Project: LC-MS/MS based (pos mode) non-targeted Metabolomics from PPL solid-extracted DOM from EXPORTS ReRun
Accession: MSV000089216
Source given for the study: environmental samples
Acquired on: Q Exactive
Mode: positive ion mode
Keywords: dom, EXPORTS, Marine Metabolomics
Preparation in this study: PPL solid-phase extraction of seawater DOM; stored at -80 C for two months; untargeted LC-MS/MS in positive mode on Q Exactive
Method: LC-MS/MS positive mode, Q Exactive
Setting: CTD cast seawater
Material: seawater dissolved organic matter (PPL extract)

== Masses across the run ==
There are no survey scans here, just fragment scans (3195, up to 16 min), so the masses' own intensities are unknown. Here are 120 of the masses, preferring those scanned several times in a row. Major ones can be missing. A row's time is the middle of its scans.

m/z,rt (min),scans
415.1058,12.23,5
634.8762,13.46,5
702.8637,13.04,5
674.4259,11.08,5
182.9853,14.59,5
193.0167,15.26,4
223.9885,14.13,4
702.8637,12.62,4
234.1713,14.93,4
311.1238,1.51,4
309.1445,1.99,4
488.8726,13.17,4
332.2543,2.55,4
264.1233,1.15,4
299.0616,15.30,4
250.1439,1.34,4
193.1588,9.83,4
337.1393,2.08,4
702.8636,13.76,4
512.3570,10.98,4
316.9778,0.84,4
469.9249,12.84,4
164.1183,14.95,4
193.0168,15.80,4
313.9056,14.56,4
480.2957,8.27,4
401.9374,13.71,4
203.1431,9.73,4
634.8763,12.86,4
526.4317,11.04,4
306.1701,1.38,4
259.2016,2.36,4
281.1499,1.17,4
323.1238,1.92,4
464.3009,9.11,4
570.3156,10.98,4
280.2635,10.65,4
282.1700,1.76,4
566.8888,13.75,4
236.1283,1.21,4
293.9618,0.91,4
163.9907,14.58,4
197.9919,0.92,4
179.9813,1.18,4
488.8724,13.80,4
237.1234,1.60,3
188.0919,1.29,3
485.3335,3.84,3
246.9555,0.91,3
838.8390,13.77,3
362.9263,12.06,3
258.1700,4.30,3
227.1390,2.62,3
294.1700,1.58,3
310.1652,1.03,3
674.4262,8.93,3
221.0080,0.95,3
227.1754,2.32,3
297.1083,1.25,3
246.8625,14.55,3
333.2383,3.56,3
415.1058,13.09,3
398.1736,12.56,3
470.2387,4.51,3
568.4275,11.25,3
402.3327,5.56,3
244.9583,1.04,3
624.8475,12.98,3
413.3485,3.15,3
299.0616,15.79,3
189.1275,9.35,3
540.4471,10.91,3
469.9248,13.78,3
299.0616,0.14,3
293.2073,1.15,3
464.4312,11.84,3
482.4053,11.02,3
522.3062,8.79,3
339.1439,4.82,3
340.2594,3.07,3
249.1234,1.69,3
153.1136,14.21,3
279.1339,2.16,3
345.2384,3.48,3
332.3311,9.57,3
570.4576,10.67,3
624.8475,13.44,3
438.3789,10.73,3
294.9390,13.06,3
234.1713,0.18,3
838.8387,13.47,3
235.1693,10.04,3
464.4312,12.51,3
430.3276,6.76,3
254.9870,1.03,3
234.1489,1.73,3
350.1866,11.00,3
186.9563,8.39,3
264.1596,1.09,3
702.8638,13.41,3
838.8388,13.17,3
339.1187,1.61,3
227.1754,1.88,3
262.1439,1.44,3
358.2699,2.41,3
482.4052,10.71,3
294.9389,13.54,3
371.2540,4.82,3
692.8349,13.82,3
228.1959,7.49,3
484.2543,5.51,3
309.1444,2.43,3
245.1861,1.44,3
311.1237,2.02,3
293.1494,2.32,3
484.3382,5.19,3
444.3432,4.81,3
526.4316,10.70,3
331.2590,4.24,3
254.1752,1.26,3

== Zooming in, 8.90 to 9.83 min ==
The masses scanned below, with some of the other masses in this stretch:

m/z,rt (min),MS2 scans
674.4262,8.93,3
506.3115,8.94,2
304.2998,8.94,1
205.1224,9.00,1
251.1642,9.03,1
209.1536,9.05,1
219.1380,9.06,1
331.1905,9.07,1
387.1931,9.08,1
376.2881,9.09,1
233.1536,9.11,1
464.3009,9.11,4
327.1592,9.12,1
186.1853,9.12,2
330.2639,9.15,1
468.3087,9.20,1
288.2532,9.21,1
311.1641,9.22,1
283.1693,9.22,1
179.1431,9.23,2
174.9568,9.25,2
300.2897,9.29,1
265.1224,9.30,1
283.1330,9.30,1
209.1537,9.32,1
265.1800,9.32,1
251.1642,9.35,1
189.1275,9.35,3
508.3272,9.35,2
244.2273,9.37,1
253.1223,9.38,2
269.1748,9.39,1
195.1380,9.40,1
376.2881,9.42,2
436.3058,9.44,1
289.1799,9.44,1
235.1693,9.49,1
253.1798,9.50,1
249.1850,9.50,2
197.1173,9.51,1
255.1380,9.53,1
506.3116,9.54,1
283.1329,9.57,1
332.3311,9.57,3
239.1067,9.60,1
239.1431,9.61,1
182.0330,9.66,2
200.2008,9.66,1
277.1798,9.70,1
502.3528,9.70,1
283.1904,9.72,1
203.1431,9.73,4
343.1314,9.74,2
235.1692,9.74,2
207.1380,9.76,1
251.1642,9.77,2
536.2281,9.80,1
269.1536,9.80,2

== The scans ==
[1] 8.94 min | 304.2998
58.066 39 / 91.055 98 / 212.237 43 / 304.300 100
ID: [M]+ of C21H38N: Benzododecinium, CCCCCCCCCCCC[N+](C)(C)Cc1ccccc1, or an isomer much like it. Estimated probability 0.97. Likely class: Benzene and substituted derivatives.
Assigned peaks:
  58.066 = C3H8N+
  91.055 = C7H7+
  212.237 = C14H30N+ (C7H8 lost)
  304.300 = C21H38N+ (precursor)

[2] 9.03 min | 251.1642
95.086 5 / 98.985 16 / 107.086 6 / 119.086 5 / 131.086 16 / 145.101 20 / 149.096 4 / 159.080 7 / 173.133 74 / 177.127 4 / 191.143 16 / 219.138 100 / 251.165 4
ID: C15H23O3+; most likely C15H22O3 as [M+H]+. No structure assigned. Estimated probability 0.97.
Assigned peaks:
  95.086 = C7H11+ (C8H12O3 lost)
  107.086 = C8H11+ (C7H12O3 lost)
  119.086 = C9H11+ (C6H12O3 lost)
  131.086 = C10H11+ (C5H12O3 lost)
  145.101 = C11H13+ (C4H10O3 lost)
  149.096 = C10H13O+ (C5H10O2 lost)
  173.133 = C13H17+ (C2H6O3 lost)
  177.127 = C12H17O+ (C3H6O2 lost)
  191.143 = C13H19O+ (C2H4O2 lost)
  219.138 = C14H19O2+ (CH4O lost)
  251.165 = C15H23O3+ (precursor)

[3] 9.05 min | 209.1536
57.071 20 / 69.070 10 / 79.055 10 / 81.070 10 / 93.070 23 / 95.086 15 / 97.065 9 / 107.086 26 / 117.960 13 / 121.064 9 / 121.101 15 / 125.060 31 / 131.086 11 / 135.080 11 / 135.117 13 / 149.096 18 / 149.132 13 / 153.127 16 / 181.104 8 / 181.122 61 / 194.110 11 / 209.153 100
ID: Composition C13H21O2+; not identified further. Estimated probability 1.00.
Assigned peaks:
  57.071 = C4H9+ (C9H12O2 lost)
  69.070 = C5H9+ (C8H12O2 lost)
  79.055 = C6H7+ (C7H14O2 lost)
  81.070 = C6H9+ (C7H12O2 lost)
  93.070 = C7H9+ (C6H12O2 lost)
  95.086 = C7H11+ (C6H10O2 lost)
  97.065 = C6H9O+ (C7H12O lost)
  107.086 = C8H11+ (C5H10O2 lost)
  121.064 = C8H9O+ (C5H12O lost)
  121.101 = C9H13+ (C4H8O2 lost)
  125.060 = C7H9O2+ (C6H12 lost)
  131.086 = C10H11+
  135.080 = C9H11O+ (C4H10O lost)
  135.117 = C10H15+ (C3H6O2 lost)
  149.096 = C10H13O+ (C3H8O lost)
  149.132 = C11H17+ (C2H4O2 lost)
  153.127 = C10H17O+ (C3H4O lost)
  181.122 = C11H17O2+ (C2H4 lost)
  209.153 = C13H21O2+ (precursor)

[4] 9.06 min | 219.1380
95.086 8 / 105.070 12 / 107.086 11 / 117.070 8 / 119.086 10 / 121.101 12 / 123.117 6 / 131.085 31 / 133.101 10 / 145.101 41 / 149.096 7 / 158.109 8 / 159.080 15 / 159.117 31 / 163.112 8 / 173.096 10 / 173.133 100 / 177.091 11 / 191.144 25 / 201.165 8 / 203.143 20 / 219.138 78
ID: Composition C14H19O2+; not identified further. Estimated probability 1.00.
Assigned peaks:
  95.086 = C7H11+ (C7H8O2 lost)
  105.070 = C8H9+ (C6H10O2 lost)
  107.086 = C8H11+ (C6H8O2 lost)
  117.070 = C9H9+ (C5H10O2 lost)
  119.086 = C9H11+ (C5H8O2 lost)
  121.101 = C9H13+ (C5H6O2 lost)
  123.117 = C9H15+ (C5H4O2 lost)
  131.085 = C10H11+ (C4H8O2 lost)
  133.101 = C10H13+ (C4H6O2 lost)
  145.101 = C11H13+ (C3H6O2 lost)
  149.096 = C10H13O+ (C4H6O lost)
  159.080 = C11H11O+ (C3H8O lost)
  159.117 = C12H15+ (C2H4O2 lost)
  163.112 = C11H15O+ (C3H4O lost)
  173.096 = C12H13O+ (C2H6O lost)
  173.133 = C13H17+ (CH2O2 lost)
  177.091 = C11H13O2+ (C3H6 lost)
  191.144 = C13H19O+ (CO lost)
  219.138 = C14H19O2+ (precursor)

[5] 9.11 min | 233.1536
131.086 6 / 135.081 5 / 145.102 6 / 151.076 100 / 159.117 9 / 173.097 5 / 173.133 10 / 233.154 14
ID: Composition C15H21O2+; not identified further. Estimated probability 1.00.
Assigned peaks:
  131.086 = C10H11+ (C5H10O2 lost)
  135.081 = C9H11O+ (C6H10O lost)
  145.102 = C11H13+ (C4H8O2 lost)
  151.076 = C9H11O2+ (C6H10 lost)
  159.117 = C12H15+ (C3H6O2 lost)
  173.097 = C12H13O+ (C3H8O lost)
  173.133 = C13H17+ (C2H4O2 lost)
  233.154 = C15H21O2+ (precursor)
Possible structures for C15H20O2 [M+H]+ (probability):
  Helenine, C=C1C(=O)OC2CC3(C)CCCC(C)C3=CC12, p=28%
  none of these, p=72%

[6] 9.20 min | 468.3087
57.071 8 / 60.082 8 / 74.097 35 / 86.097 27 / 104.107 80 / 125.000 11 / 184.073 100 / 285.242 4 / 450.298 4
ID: Level 3: LPC 14:0 | C22H46NO7P | [M+H]+.
Assigned peaks:
  57.071 = C4H9+
  60.082 = C3H10N+
  74.097 = C4H12N+
  86.097 = C5H12N+
  104.107 = C5H14NO+
  125.000 = C2H6O4P+
  184.073 = C5H15NO4P+
  450.298 = C22H45NO6P+ (H2O lost)

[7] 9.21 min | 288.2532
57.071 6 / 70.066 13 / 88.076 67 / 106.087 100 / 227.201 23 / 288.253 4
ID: Lauryl diethanolamide, C16H33NO3, [M+H]+, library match (level 2). SMILES CCCCCCCCCCCC(=O)N(CCO)CCO Chain, branch and double-bond positions are not determined.
Assigned peaks:
  57.071 = C4H9+
  70.066 = C4H8N+
  88.076 = C4H10NO+
  106.087 = C4H12NO2+ (C12H22O lost)
  227.201 = C14H27O2+ (C2H7NO lost)
  288.253 = C16H34NO3+ (precursor)

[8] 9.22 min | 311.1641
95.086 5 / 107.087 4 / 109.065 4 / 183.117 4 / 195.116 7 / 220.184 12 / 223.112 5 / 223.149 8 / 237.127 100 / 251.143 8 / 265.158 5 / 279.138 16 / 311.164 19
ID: Composition C20H23O3+; not identified further. Estimated probability 0.99.
Assigned peaks:
  95.086 = C7H11+
  107.087 = C8H11+
  109.065 = C7H9O+
  183.117 = C14H15+ (C6H8O3 lost)
  223.112 = C16H15O+ (C4H8O2 lost)
  223.149 = C17H19+ (C3H4O3 lost)
  237.127 = C17H17O+ (C3H6O2 lost)
  251.143 = C18H19O+ (C2H4O2 lost)
  279.138 = C19H19O2+ (CH4O lost)
  311.164 = C20H23O3+ (precursor)

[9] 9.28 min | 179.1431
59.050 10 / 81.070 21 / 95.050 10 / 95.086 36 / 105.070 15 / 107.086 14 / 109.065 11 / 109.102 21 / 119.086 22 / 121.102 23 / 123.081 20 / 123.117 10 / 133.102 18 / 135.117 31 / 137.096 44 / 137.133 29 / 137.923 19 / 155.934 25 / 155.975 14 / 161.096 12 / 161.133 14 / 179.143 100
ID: C12H19O+; most likely C12H18O as [M+H]+. No structure assigned. Estimated probability 0.73.
Assigned peaks:
  59.050 = C3H7O+ (C9H12 lost)
  81.070 = C6H9+ (C6H10O lost)
  95.050 = C6H7O+ (C6H12 lost)
  95.086 = C7H11+ (C5H8O lost)
  105.070 = C8H9+ (C4H10O lost)
  107.086 = C8H11+ (C4H8O lost)
  109.065 = C7H9O+ (C5H10 lost)
  109.102 = C8H13+ (C4H6O lost)
  119.086 = C9H11+ (C3H8O lost)
  121.102 = C9H13+ (C3H6O lost)
  123.081 = C8H11O+ (C4H8 lost)
  123.117 = C9H15+ (C3H4O lost)
  133.102 = C10H13+ (C2H6O lost)
  135.117 = C10H15+ (C2H4O lost)
  137.096 = C9H13O+ (C3H6 lost)
  137.133 = C10H17+ (C2H2O lost)
  161.133 = C12H17+ (H2O lost)
  179.143 = C12H19O+ (precursor)

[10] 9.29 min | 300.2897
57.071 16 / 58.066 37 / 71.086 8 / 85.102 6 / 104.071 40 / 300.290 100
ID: Composition C18H38NO2+; not identified further. Estimated probability 1.00.
Assigned peaks:
  57.071 = C4H9+
  58.066 = C3H8N+
  71.086 = C5H11+
  85.102 = C6H13+
  104.071 = C4H10NO2+ (C14H28 lost)
  300.290 = C18H38NO2+ (precursor)
Possible structures (probability):
  laurcetium, CCCCCCCCCCCC[N+](C)(C)CC(=O)OCC as [M]+, p=6%
  carboxymethyl-dimethyl-tetradecylazanium, CCCCCCCCCCCCCC[N+](C)(C)CC(=O)O as [M+H]+, p=4%
  none of these, p=90%

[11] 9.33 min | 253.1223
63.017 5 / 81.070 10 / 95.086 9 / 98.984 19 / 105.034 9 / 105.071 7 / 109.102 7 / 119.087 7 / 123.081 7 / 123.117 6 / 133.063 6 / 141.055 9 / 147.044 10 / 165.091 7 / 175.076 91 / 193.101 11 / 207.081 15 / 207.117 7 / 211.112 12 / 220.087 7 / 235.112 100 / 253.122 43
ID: C17H17O2+; most likely C17H16O2 as [M+H]+. No structure assigned. Estimated probability 0.95.
Assigned peaks:
  81.070 = C6H9+ (C11H8O2 lost)
  95.086 = C7H11+ (C10H6O2 lost)
  105.034 = C7H5O+ (C10H12O lost)
  105.071 = C8H9+ (C9H8O2 lost)
  119.087 = C9H11+ (C8H6O2 lost)
  123.081 = C8H11O+ (C9H6O lost)
  147.044 = C9H7O2+ (C8H10 lost)
  165.091 = C10H13O2+ (C7H4 lost)
  175.076 = C11H11O2+ (C6H6 lost)
  193.101 = C15H13+ (C2H4O2 lost)
  207.081 = C15H11O+ (C2H6O lost)
  207.117 = C16H15+ (CH2O2 lost)
  211.112 = C15H15O+ (C2H2O lost)
  235.112 = C17H15O+ (H2O lost)
  253.122 = C17H17O2+ (precursor)

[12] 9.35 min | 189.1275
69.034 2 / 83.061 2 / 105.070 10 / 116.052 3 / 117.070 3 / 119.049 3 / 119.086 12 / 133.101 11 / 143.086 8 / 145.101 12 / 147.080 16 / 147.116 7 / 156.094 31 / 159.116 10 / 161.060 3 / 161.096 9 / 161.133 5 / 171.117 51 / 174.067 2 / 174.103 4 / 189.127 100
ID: Composition C13H17O+; not identified further. Estimated probability 1.00.
Assigned peaks:
  69.034 = C4H5O+ (C9H12 lost)
  105.070 = C8H9+ (C5H8O lost)
  117.070 = C9H9+ (C4H8O lost)
  119.049 = C8H7O+ (C5H10 lost)
  119.086 = C9H11+ (C4H6O lost)
  133.101 = C10H13+ (C3H4O lost)
  143.086 = C11H11+ (C2H6O lost)
  145.101 = C11H13+ (C2H4O lost)
  147.080 = C10H11O+ (C3H6 lost)
  156.094 = C12H12+•
  159.116 = C12H15+ (CH2O lost)
  161.096 = C11H13O+ (C2H4 lost)
  161.133 = C12H17+ (CO lost)
  171.117 = C13H15+ (H2O lost)
  189.127 = C13H17O+ (precursor)

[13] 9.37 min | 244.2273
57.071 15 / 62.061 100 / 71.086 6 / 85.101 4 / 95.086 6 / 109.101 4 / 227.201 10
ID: [M+H]+ of C14H29NO2: N-lauroylethanolamine, CCCCCCCCCCCC(=O)NCCO, or an isomer much like it. Estimated probability 0.93. Likely class: Organonitrogen compounds.
Assigned peaks:
  57.071 = C4H9+ (C10H21NO2 lost)
  62.061 = C2H8NO+ (C12H22O lost)
  71.086 = C5H11+ (C9H19NO2 lost)
  85.101 = C6H13+ (C8H17NO2 lost)
  95.086 = C7H11+
  109.101 = C8H13+
  227.201 = C14H27O2+ (NH3 lost)

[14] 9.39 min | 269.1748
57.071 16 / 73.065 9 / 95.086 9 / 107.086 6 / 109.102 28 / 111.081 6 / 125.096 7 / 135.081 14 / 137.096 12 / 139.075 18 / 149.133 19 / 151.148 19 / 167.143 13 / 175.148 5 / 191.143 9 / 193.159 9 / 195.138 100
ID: C15H25O4+; most likely C15H24O4 as [M+H]+. No structure assigned. Estimated probability 0.91.
Assigned peaks:
  57.071 = C4H9+
  73.065 = C4H9O+ (C11H16O3 lost)
  95.086 = C7H11+ (C8H14O4 lost)
  107.086 = C8H11+ (C7H14O4 lost)
  109.102 = C8H13+ (C7H12O4 lost)
  111.081 = C7H11O+ (C8H14O3 lost)
  125.096 = C8H13O+ (C7H12O3 lost)
  135.081 = C9H11O+ (C6H14O3 lost)
  137.096 = C9H13O+ (C6H12O3 lost)
  139.075 = C8H11O2+ (C7H14O2 lost)
  149.133 = C11H17+ (C4H8O4 lost)
  151.148 = C11H19+ (C4H6O4 lost)
  167.143 = C11H19O+ (C4H6O3 lost)
  175.148 = C13H19+ (C2H6O4 lost)
  191.143 = C13H19O+ (C2H6O3 lost)
  193.159 = C13H21O+ (C2H4O3 lost)
  195.138 = C12H19O2+ (C3H6O2 lost)

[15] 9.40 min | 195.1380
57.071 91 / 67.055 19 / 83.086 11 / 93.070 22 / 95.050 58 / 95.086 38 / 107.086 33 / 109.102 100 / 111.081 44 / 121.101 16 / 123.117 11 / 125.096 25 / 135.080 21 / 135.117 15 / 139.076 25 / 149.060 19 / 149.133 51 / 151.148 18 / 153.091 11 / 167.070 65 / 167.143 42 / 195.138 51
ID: Composition C12H19O2+; not identified further. Estimated probability 1.00.
Assigned peaks:
  57.071 = C4H9+ (C8H10O2 lost)
  67.055 = C5H7+ (C7H12O2 lost)
  83.086 = C6H11+ (C6H8O2 lost)
  93.070 = C7H9+ (C5H10O2 lost)
  95.050 = C6H7O+ (C6H12O lost)
  95.086 = C7H11+ (C5H8O2 lost)
  107.086 = C8H11+ (C4H8O2 lost)
  109.102 = C8H13+ (C4H6O2 lost)
  111.081 = C7H11O+ (C5H8O lost)
  121.101 = C9H13+ (C3H6O2 lost)
  123.117 = C9H15+ (C3H4O2 lost)
  125.096 = C8H13O+ (C4H6O lost)
  135.080 = C9H11O+ (C3H8O lost)
  135.117 = C10H15+ (C2H4O2 lost)
  139.076 = C8H11O2+ (C4H8 lost)
  149.133 = C11H17+ (CH2O2 lost)
  151.148 = C11H19+ (CO2 lost)
  153.091 = C9H13O2+ (C3H6 lost)
  167.143 = C11H19O+ (CO lost)
  195.138 = C12H19O2+ (precursor)

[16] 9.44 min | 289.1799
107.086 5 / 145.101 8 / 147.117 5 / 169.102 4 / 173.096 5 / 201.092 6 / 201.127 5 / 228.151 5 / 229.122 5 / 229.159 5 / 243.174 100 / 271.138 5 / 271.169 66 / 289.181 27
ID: C18H25O3+; most likely C18H24O3 as [M+H]+. No structure assigned. Estimated probability 0.92.
Assigned peaks:
  107.086 = C8H11+ (C10H14O3 lost)
  145.101 = C11H13+ (C7H12O3 lost)
  147.117 = C11H15+ (C7H10O3 lost)
  169.102 = C13H13+ (C5H12O3 lost)
  173.096 = C12H13O+ (C6H12O2 lost)
  201.092 = C13H13O2+ (C5H12O lost)
  201.127 = C14H17O+ (C4H8O2 lost)
  229.122 = C15H17O2+ (C3H8O lost)
  229.159 = C16H21O+ (C2H4O2 lost)
  243.174 = C17H23O+ (CH2O2 lost)
  271.169 = C18H23O2+ (H2O lost)
  289.181 = C18H25O3+ (precursor)

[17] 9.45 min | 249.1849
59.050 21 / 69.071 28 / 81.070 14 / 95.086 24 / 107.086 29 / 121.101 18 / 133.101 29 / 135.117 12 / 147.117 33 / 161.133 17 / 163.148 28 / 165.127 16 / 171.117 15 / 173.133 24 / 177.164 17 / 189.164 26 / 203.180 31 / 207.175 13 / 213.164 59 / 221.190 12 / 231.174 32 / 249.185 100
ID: Composition C16H25O2+; not identified further. Estimated probability 1.00.
Assigned peaks:
  59.050 = C3H7O+ (C13H18O lost)
  69.071 = C5H9+ (C11H16O2 lost)
  81.070 = C6H9+ (C10H16O2 lost)
  95.086 = C7H11+ (C9H14O2 lost)
  107.086 = C8H11+ (C8H14O2 lost)
  121.101 = C9H13+ (C7H12O2 lost)
  133.101 = C10H13+ (C6H12O2 lost)
  135.117 = C10H15+ (C6H10O2 lost)
  147.117 = C11H15+ (C5H10O2 lost)
  161.133 = C12H17+ (C4H8O2 lost)
  163.148 = C12H19+ (C4H6O2 lost)
  165.127 = C11H17O+ (C5H8O lost)
  171.117 = C13H15+
  173.133 = C13H17+ (C3H8O2 lost)
  177.164 = C13H21+ (C3H4O2 lost)
  189.164 = C14H21+ (C2H4O2 lost)
  203.180 = C15H23+ (CH2O2 lost)
  207.175 = C14H23O+ (C2H2O lost)
  213.164 = C16H21+ (2 H2O lost)
  231.174 = C16H23O+ (H2O lost)
  249.185 = C16H25O2+ (precursor)

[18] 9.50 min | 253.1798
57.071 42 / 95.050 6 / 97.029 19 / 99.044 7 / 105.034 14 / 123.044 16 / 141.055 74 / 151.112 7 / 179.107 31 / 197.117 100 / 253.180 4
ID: C15H25O3+; most likely C15H24O3 as [M+H]+. No structure assigned. Estimated probability 0.95.
Assigned peaks:
  57.071 = C4H9+ (C11H16O3 lost)
  95.050 = C6H7O+ (C9H18O2 lost)
  97.029 = C5H5O2+ (C10H20O lost)
  99.044 = C5H7O2+ (C10H18O lost)
  105.034 = C7H5O+
  123.044 = C7H7O2+ (C8H18O lost)
  141.055 = C7H9O3+ (C8H16 lost)
  151.112 = C10H15O+ (C5H10O2 lost)
  179.107 = C11H15O2+ (C4H10O lost)
  197.117 = C11H17O3+ (C4H8 lost)
  253.180 = C15H25O3+ (precursor)
Possible structures for C15H24O3 [M+H]+ (probability):
  5,7-ditert-butyl-8-oxabicyclo[3.2.1]octane-3,6-dione, CC(C)(C)C1C(=O)C2(C(C)(C)C)CC(=O)CC1O2, p=9%
  CC(C)(C)CC(=O)C=CC=CC(=O)OC(C)(C)C (in silico), p=4%
  none of these, p=87%

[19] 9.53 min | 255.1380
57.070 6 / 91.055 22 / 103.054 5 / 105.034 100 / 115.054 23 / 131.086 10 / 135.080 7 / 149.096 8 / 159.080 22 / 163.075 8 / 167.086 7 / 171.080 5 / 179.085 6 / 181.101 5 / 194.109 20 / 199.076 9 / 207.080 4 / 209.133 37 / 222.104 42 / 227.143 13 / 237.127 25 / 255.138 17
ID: Composition C17H19O2+; not identified further. Estimated probability 1.00.
Assigned peaks:
  57.070 = C4H9+ (C13H10O2 lost)
  91.055 = C7H7+ (C10H12O2 lost)
  103.054 = C8H7+ (C9H12O2 lost)
  105.034 = C7H5O+ (C10H14O lost)
  115.054 = C9H7+ (C8H12O2 lost)
  131.086 = C10H11+ (C7H8O2 lost)
  135.080 = C9H11O+ (C8H8O lost)
  149.096 = C10H13O+ (C7H6O lost)
  159.080 = C11H11O+ (C6H8O lost)
  163.075 = C10H11O2+ (C7H8 lost)
  167.086 = C13H11+ (C4H8O2 lost)
  171.080 = C12H11O+ (C5H8O lost)
  179.085 = C14H11+ (C3H8O2 lost)
  181.101 = C14H13+ (C3H6O2 lost)
  194.109 = C15H14+•
  199.076 = C13H11O2+ (C4H8 lost)
  209.133 = C16H17+ (CH2O2 lost)
  222.104 = C16H14O+•
  227.143 = C16H19O+ (CO lost)
  237.127 = C17H17O+ (H2O lost)
  255.138 = C17H19O2+ (precursor)

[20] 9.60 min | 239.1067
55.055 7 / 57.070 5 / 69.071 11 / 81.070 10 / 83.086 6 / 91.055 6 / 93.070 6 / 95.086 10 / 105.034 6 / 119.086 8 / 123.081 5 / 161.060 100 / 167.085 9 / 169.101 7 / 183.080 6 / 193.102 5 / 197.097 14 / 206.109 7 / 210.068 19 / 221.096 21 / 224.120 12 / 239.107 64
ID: Composition C16H15O2+; not identified further. Estimated probability 1.00.
Assigned peaks:
  55.055 = C4H7+ (C12H8O2 lost)
  57.070 = C4H9+ (C12H6O2 lost)
  69.071 = C5H9+ (C11H6O2 lost)
  81.070 = C6H9+ (C10H6O2 lost)
  91.055 = C7H7+ (C9H8O2 lost)
  93.070 = C7H9+ (C9H6O2 lost)
  105.034 = C7H5O+ (C9H10O lost)
  119.086 = C9H11+ (C7H4O2 lost)
  123.081 = C8H11O+ (C8H4O lost)
  161.060 = C10H9O2+ (C6H6 lost)
  167.085 = C13H11+ (C3H4O2 lost)
  169.101 = C13H13+ (C3H2O2 lost)
  183.080 = C13H11O+ (C3H4O lost)
  193.102 = C15H13+ (CH2O2 lost)
  197.097 = C14H13O+ (C2H2O lost)
  210.068 = C14H10O2+•
  221.096 = C16H13O+ (H2O lost)
  239.107 = C16H15O2+ (precursor)

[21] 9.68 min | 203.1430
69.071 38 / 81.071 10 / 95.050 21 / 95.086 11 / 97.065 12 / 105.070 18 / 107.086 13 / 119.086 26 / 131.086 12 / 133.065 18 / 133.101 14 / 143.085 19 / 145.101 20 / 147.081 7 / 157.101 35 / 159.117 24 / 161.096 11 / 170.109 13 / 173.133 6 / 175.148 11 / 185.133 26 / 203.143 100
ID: Composition C14H19O+; not identified further. Estimated probability 1.00.
Assigned peaks:
  69.071 = C5H9+ (C9H10O lost)
  81.071 = C6H9+ (C8H10O lost)
  95.050 = C6H7O+ (C8H12 lost)
  95.086 = C7H11+ (C7H8O lost)
  97.065 = C6H9O+ (C8H10 lost)
  105.070 = C8H9+ (C6H10O lost)
  107.086 = C8H11+ (C6H8O lost)
  119.086 = C9H11+ (C5H8O lost)
  131.086 = C10H11+ (C4H8O lost)
  133.065 = C9H9O+ (C5H10 lost)
  133.101 = C10H13+ (C4H6O lost)
  143.085 = C11H11+ (C3H8O lost)
  145.101 = C11H13+ (C3H6O lost)
  147.081 = C10H11O+ (C4H8 lost)
  157.101 = C12H13+ (C2H6O lost)
  159.117 = C12H15+ (C2H4O lost)
  161.096 = C11H13O+ (C3H6 lost)
  170.109 = C13H14+•
  173.133 = C13H17+ (CH2O lost)
  175.148 = C13H19+ (CO lost)
  185.133 = C14H17+ (H2O lost)
  203.143 = C14H19O+ (precursor)

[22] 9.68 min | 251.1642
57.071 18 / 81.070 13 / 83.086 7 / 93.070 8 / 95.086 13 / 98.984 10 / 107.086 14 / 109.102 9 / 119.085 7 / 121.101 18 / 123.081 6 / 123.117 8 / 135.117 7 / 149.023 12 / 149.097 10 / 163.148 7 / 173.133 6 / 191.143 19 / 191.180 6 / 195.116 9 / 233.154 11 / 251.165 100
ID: Composition C15H23O3+; not identified further. Estimated probability 1.00.
Assigned peaks:
  57.071 = C4H9+ (C11H14O3 lost)
  81.070 = C6H9+ (C9H14O3 lost)
  83.086 = C6H11+ (C9H12O3 lost)
  93.070 = C7H9+ (C8H14O3 lost)
  95.086 = C7H11+ (C8H12O3 lost)
  107.086 = C8H11+ (C7H12O3 lost)
  109.102 = C8H13+ (C7H10O3 lost)
  119.085 = C9H11+ (C6H12O3 lost)
  121.101 = C9H13+ (C6H10O3 lost)
  123.081 = C8H11O+ (C7H12O2 lost)
  123.117 = C9H15+ (C6H8O3 lost)
  135.117 = C10H15+ (C5H8O3 lost)
  149.097 = C10H13O+ (C5H10O2 lost)
  163.148 = C12H19+ (C3H4O3 lost)
  173.133 = C13H17+ (C2H6O3 lost)
  191.143 = C13H19O+ (C2H4O2 lost)
  233.154 = C15H21O2+ (H2O lost)
  251.165 = C15H23O3+ (precursor)

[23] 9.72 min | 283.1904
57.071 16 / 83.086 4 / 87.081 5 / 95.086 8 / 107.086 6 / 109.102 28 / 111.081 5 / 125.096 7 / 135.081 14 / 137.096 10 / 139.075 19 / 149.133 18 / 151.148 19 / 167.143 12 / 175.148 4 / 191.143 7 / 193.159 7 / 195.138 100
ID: C16H27O4+; most likely C16H26O4 as [M+H]+. No structure assigned. Estimated probability 0.95.
Assigned peaks:
  57.071 = C4H9+
  83.086 = C6H11+
  87.081 = C5H11O+ (C11H16O3 lost)
  95.086 = C7H11+ (C9H16O4 lost)
  107.086 = C8H11+ (C8H16O4 lost)
  109.102 = C8H13+ (C8H14O4 lost)
  111.081 = C7H11O+ (C9H16O3 lost)
  125.096 = C8H13O+ (C8H14O3 lost)
  135.081 = C9H11O+ (C7H16O3 lost)
  137.096 = C9H13O+ (C7H14O3 lost)
  139.075 = C8H11O2+ (C8H16O2 lost)
  149.133 = C11H17+ (C5H10O4 lost)
  151.148 = C11H19+ (C5H8O4 lost)
  167.143 = C11H19O+ (C5H8O3 lost)
  175.148 = C13H19+ (C3H8O4 lost)
  191.143 = C13H19O+ (C3H8O3 lost)
  193.159 = C13H21O+ (C3H6O3 lost)
  195.138 = C12H19O2+ (C4H8O2 lost)

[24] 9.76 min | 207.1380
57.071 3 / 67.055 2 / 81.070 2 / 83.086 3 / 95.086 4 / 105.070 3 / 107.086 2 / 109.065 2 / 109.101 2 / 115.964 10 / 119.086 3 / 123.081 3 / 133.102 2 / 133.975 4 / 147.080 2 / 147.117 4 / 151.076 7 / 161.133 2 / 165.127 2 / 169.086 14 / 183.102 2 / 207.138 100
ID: Composition C13H19O2+; not identified further. Estimated probability 0.97.
Assigned peaks:
  57.071 = C4H9+ (C9H10O2 lost)
  67.055 = C5H7+ (C8H12O2 lost)
  81.070 = C6H9+ (C7H10O2 lost)
  83.086 = C6H11+ (C7H8O2 lost)
  95.086 = C7H11+ (C6H8O2 lost)
  105.070 = C8H9+ (C5H10O2 lost)
  107.086 = C8H11+ (C5H8O2 lost)
  109.065 = C7H9O+ (C6H10O lost)
  109.101 = C8H13+ (C5H6O2 lost)
  119.086 = C9H11+ (C4H8O2 lost)
  123.081 = C8H11O+ (C5H8O lost)
  133.102 = C10H13+ (C3H6O2 lost)
  147.080 = C10H11O+ (C3H8O lost)
  147.117 = C11H15+ (C2H4O2 lost)
  151.076 = C9H11O2+ (C4H8 lost)
  161.133 = C12H17+ (CH2O2 lost)
  165.127 = C11H17O+ (C2H2O lost)
  207.138 = C13H19O2+ (precursor)

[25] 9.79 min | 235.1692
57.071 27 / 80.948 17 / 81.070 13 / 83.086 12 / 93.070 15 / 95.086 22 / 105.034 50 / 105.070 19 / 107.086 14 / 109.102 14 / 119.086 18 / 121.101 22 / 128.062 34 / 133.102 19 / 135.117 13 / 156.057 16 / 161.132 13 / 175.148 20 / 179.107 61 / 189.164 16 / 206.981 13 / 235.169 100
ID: C15H23O2+; most likely C15H22O2 as [M+H]+. No structure assigned. Estimated probability 0.93.
Assigned peaks:
  57.071 = C4H9+ (C11H14O2 lost)
  81.070 = C6H9+ (C9H14O2 lost)
  83.086 = C6H11+ (C9H12O2 lost)
  93.070 = C7H9+ (C8H14O2 lost)
  95.086 = C7H11+ (C8H12O2 lost)
  105.034 = C7H5O+ (C8H18O lost)
  105.070 = C8H9+ (C7H14O2 lost)
  107.086 = C8H11+ (C7H12O2 lost)
  109.102 = C8H13+ (C7H10O2 lost)
  119.086 = C9H11+ (C6H12O2 lost)
  121.101 = C9H13+ (C6H10O2 lost)
  128.062 = C10H8+•
  133.102 = C10H13+ (C5H10O2 lost)
  135.117 = C10H15+ (C5H8O2 lost)
  161.132 = C12H17+ (C3H6O2 lost)
  175.148 = C13H19+ (C2H4O2 lost)
  179.107 = C11H15O2+ (C4H8 lost)
  189.164 = C14H21+ (CH2O2 lost)
  235.169 = C15H23O2+ (precursor)

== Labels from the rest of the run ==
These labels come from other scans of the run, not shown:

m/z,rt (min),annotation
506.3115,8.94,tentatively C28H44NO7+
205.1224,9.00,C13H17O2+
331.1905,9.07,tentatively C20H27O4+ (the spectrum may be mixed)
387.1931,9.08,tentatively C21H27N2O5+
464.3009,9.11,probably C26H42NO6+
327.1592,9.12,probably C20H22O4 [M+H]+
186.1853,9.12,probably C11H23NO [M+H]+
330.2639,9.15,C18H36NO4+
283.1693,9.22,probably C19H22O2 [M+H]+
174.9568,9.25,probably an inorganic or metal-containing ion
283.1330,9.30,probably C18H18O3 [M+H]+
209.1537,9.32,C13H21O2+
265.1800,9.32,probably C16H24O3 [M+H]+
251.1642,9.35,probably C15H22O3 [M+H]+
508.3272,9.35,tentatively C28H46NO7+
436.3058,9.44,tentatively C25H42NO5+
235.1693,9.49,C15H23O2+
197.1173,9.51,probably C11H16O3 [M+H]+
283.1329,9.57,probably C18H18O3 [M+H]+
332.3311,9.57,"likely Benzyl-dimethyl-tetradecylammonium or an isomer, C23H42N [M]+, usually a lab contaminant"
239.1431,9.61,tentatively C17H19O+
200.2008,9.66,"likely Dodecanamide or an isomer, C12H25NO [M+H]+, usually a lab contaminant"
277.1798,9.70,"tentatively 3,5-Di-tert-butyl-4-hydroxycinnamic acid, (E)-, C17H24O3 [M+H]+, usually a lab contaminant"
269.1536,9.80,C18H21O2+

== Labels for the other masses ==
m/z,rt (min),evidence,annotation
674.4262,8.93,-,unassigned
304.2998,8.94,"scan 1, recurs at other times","Benzododecinium or an isomer, C21H38N [M]+, usually a lab contaminant (perhaps background, or a peak's tail)"
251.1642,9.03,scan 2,probably C15H22O3 [M+H]+
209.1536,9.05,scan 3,C13H21O2+
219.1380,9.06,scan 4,C14H19O2+
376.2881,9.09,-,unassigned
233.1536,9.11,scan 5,C15H21O2+
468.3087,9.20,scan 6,"LPC 14:0, C22H46NO7P [M+H]+"
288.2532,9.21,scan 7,"putatively Lauryl diethanolamide or an isomer, C16H33NO3 [M+H]+, usually a lab contaminant"
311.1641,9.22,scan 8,C20H23O3+
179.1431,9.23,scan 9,probably C12H18O [M+H]+
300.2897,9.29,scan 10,C18H38NO2+
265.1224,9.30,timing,probably [M+H-H2O]+ of the molecule that gives 283.1330 (C18H18O3)
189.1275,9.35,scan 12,C13H17O+
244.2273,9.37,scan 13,"N-lauroylethanolamine or an isomer, C14H29NO2 [M+H]+"
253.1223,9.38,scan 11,probably C17H16O2 [M+H]+
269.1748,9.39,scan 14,probably C15H24O4 [M+H]+
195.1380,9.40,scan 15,C12H19O2+
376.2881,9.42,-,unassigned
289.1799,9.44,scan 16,probably C18H24O3 [M+H]+
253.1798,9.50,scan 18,probably C15H24O3 [M+H]+
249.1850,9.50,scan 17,C16H25O2+
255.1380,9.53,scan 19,C17H19O2+
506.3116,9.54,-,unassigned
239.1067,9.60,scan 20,C16H15O2+
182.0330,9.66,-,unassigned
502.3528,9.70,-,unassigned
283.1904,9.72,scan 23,probably C16H26O4 [M+H]+
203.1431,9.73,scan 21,C14H19O+
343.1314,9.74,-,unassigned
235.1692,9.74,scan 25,probably C15H22O2 [M+H]+
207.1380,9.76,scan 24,C13H19O2+
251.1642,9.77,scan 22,C15H23O3+
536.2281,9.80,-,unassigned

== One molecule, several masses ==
- At 9.30 min, 2 masses probably come from one molecule, C18H18O3: 283.1330 [M+H]+ and 265.1224 [M+H-H2O]+.